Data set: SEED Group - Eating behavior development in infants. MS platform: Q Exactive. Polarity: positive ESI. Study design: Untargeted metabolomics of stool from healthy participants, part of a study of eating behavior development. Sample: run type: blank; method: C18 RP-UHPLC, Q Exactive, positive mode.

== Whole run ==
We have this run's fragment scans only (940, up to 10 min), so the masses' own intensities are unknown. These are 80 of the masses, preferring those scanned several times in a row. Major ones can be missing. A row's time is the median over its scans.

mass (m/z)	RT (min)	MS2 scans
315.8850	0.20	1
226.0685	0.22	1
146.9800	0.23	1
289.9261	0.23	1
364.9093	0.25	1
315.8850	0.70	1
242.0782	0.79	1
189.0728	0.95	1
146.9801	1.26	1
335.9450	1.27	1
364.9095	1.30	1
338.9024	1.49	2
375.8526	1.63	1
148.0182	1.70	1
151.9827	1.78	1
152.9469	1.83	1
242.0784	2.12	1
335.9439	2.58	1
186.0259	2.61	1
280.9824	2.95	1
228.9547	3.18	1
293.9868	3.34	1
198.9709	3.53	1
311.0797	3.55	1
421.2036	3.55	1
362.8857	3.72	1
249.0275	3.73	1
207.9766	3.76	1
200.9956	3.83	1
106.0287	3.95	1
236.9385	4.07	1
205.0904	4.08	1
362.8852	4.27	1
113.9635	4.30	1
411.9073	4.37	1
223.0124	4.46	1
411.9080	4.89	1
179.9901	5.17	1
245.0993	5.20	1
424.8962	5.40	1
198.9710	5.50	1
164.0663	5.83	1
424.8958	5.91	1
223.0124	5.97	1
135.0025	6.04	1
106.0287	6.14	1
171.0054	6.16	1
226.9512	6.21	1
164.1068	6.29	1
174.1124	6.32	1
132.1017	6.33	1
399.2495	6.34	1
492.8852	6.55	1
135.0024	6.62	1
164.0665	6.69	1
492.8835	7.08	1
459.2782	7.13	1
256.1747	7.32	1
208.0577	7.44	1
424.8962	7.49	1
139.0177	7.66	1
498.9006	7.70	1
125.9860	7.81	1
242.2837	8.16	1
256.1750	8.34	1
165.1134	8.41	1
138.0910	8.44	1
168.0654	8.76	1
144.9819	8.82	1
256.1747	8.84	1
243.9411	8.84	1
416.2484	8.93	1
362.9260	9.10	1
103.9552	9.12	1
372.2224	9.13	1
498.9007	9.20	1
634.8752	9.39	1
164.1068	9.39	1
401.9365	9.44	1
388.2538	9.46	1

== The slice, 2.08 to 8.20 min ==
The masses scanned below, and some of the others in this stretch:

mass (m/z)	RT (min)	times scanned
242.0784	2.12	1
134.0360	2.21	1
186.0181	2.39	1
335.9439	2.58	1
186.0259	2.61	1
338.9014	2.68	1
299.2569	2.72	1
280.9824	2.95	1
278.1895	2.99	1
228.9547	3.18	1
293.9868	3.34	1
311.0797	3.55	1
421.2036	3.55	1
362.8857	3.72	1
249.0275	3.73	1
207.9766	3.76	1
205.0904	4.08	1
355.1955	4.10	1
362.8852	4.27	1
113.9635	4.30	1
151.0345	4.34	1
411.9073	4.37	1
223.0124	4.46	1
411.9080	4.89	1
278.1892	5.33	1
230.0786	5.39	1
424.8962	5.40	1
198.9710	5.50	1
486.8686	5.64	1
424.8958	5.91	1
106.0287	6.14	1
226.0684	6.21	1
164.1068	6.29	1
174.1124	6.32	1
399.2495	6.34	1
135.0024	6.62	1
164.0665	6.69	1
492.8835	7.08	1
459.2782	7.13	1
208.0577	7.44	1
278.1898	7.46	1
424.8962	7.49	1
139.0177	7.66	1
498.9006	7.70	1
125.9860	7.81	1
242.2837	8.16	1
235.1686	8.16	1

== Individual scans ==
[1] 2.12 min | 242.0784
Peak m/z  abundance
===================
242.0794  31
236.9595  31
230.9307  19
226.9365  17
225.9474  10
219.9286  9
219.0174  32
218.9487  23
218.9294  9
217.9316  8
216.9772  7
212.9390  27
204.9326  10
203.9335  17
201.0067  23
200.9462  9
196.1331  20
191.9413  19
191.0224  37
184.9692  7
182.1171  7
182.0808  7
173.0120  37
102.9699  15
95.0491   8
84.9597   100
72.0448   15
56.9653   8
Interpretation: Low-mass fragments fit 95.0491 C6H7O+, 72.0448 C3H6NO+.

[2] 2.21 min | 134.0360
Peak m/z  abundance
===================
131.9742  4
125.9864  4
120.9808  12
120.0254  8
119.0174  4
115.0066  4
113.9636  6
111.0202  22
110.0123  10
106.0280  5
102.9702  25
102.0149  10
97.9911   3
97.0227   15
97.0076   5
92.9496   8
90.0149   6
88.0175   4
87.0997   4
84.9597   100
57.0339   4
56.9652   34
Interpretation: Reads as calcium adduct ion (CaC2H10N2O2+).

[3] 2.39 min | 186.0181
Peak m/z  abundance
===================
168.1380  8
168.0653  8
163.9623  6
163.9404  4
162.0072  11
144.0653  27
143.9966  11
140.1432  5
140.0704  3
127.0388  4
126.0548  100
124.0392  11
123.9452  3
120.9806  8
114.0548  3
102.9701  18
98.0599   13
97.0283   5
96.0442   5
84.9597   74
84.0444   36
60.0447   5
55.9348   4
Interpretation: Low-mass fragments fit 124.0392 C6H6NO2+, 60.0447 C2H6NO+.

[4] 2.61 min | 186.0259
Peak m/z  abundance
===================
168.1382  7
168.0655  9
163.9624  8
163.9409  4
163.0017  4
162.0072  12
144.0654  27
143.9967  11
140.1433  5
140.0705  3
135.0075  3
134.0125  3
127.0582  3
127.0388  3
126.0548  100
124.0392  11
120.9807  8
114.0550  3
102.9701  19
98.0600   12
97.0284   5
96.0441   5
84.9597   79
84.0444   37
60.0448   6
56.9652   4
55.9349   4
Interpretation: Unassigned.

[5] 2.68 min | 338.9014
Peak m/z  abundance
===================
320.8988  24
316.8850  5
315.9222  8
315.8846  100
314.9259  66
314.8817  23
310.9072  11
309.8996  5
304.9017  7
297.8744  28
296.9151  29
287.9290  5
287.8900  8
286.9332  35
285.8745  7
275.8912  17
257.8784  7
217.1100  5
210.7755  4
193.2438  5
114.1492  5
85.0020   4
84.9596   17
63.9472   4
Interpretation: Likely inorganic or metal-containing ion.

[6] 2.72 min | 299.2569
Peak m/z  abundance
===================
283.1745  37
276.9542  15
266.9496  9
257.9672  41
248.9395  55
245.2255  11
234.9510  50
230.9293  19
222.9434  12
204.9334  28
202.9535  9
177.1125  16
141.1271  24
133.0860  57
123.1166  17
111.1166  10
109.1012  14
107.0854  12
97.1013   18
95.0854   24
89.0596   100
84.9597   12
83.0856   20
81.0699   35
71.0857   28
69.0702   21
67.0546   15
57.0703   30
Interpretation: Tentative composition C18H35O3+. May be an in-source fragment.
Peak formulas, by exact mass: 57.0703: C4H9+; 67.0546: C5H7+; 69.0702: C5H9+; 71.0857: C5H11+; 81.0699: C6H9+; 83.0856: C6H11+; 95.0854: C7H11+; 97.1013: C7H13+; 107.0854: C8H11+; 109.1012: C8H13+; 111.1166: C8H15+; 123.1166: C9H15+; 141.1271: C9H17O+; 245.2255: C18H29+

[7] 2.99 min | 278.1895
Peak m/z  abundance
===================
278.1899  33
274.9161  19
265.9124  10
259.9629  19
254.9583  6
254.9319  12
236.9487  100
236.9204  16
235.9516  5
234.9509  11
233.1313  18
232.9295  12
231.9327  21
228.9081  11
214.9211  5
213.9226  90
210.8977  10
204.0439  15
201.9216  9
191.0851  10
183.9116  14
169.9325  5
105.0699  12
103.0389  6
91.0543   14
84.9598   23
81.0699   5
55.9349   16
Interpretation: Mass differences fit C2H7N to 233.1313. Low-mass fragments fit 105.0699 C8H9+, 91.0543 C7H7+, 81.0699 C6H9+.

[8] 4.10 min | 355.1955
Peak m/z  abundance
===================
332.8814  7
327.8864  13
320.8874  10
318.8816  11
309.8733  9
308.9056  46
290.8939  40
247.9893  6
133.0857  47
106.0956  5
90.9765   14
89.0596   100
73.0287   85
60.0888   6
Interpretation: C15H31O9+; most likely C15H30O9 as [M+H]+. No structure assigned.
Peak formulas, by exact mass: 73.0287: C3H5O2+; 89.0596: C4H9O2+; 133.0857: C6H13O3+
Candidates for C15H30O9 [M+H]+, with the chance of each: O=C(O)CCOCCOCCOCCOCCOCCOCCO: 0.27; O=COCCOCCOCCOCCOCCOCCOCCO (in silico): 0.12; other: 0.61

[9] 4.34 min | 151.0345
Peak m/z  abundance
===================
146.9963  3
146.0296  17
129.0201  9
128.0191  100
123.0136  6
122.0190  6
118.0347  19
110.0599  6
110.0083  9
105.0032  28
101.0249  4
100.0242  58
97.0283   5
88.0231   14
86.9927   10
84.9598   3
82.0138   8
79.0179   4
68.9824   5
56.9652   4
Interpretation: Reads as magnesium adduct ion (MgC5H7N2O2+). A better scan would help confirm this.

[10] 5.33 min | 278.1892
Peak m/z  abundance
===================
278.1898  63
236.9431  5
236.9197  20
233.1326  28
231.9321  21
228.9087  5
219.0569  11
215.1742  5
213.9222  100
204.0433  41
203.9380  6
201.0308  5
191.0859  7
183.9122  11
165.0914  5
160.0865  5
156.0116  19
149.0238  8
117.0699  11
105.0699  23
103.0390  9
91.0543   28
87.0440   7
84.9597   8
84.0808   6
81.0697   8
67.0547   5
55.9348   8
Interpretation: Tentative composition C20H24N+. Much of the strong signal is not assigned to this ion.

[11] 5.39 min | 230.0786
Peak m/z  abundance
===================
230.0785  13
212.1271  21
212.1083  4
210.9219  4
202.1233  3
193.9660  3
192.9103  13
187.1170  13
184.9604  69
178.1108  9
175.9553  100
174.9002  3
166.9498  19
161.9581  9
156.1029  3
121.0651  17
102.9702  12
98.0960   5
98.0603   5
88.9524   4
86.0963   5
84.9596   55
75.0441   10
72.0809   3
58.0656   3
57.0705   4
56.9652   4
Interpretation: Low-mass fragments fit 121.0651 C8H9O+, 98.0603 C5H8NO+, 75.0441 C3H7O2+.

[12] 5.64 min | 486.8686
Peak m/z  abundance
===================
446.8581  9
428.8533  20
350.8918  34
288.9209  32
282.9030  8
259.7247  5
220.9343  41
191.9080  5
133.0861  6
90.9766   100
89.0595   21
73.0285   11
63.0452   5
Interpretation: Likely inorganic or metal-containing ion.

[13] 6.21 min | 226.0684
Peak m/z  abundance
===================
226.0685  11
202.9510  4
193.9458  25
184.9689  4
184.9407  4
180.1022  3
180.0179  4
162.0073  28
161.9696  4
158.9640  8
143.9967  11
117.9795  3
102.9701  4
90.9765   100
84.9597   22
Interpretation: The ion is C8H13NNaO5+. Another ion of the same compound would help confirm this. Much of the strong signal is not assigned to this ion.

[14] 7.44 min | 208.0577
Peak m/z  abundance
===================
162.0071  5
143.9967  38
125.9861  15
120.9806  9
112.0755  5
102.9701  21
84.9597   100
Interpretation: The ion is C8H11NNaO4+. Another ion of the same compound would help confirm this. Much of the strong signal is not assigned to this ion.

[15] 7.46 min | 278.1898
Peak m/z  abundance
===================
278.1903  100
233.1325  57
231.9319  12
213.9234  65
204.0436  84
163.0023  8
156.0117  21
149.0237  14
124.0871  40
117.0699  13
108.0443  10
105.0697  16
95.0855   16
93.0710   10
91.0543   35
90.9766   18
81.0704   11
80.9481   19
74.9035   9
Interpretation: The ion is C20H24N+.

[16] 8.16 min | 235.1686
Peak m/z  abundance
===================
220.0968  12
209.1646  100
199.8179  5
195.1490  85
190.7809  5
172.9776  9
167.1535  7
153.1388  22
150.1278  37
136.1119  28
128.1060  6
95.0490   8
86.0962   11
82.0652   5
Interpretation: Low-mass fragments fit 167.1535 C10H19N2+, 86.0962 C5H12N+.

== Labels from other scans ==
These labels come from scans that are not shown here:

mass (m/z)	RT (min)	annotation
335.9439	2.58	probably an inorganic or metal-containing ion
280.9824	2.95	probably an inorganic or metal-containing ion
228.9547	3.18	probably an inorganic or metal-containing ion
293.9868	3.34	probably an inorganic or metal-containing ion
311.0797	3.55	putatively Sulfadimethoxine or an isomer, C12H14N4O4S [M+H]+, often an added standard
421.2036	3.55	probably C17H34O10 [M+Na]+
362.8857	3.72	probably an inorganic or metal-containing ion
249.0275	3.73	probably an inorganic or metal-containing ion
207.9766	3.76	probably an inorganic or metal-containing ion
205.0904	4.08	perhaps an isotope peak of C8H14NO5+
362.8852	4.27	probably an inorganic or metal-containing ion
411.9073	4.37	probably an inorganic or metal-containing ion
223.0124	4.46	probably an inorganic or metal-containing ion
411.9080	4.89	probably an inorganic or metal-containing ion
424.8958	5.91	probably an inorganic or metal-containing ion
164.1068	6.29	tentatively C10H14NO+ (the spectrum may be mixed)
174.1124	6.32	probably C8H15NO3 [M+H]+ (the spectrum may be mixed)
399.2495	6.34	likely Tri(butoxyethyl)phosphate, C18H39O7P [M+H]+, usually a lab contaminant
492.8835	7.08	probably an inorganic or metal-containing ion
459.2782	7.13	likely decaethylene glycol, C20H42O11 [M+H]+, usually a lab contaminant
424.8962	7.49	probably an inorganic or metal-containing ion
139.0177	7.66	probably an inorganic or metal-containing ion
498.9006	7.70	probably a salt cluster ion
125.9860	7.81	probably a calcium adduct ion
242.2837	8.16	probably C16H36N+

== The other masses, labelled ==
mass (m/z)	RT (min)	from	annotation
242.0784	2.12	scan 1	unlabelled
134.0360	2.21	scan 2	probably a calcium adduct ion
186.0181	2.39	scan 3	unlabelled
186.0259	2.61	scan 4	unlabelled
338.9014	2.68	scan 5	probably an inorganic or metal-containing ion
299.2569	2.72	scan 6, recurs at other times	tentatively C18H35O3+ (perhaps background, or a peak's tail)
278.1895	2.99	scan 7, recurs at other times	unlabelled (perhaps background, or a peak's tail)
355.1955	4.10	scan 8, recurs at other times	probably C15H30O9 [M+H]+ (perhaps background, or a peak's tail)
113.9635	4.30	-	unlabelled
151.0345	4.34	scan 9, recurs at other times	probably a magnesium adduct ion (perhaps background, or a peak's tail)
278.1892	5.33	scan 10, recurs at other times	tentatively C20H24N+ (the spectrum may be mixed) (perhaps background, or a peak's tail)
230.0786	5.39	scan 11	unlabelled
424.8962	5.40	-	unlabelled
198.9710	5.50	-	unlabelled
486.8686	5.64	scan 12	probably an inorganic or metal-containing ion
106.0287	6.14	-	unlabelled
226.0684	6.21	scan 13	probably C8H13NNaO5+ (the spectrum may be mixed)
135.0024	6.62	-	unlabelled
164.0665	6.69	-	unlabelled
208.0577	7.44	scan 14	probably C8H11NNaO4+ (the spectrum may be mixed)
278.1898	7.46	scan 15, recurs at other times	probably C20H24N+ (perhaps background, or a peak's tail)
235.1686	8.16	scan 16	unlabelled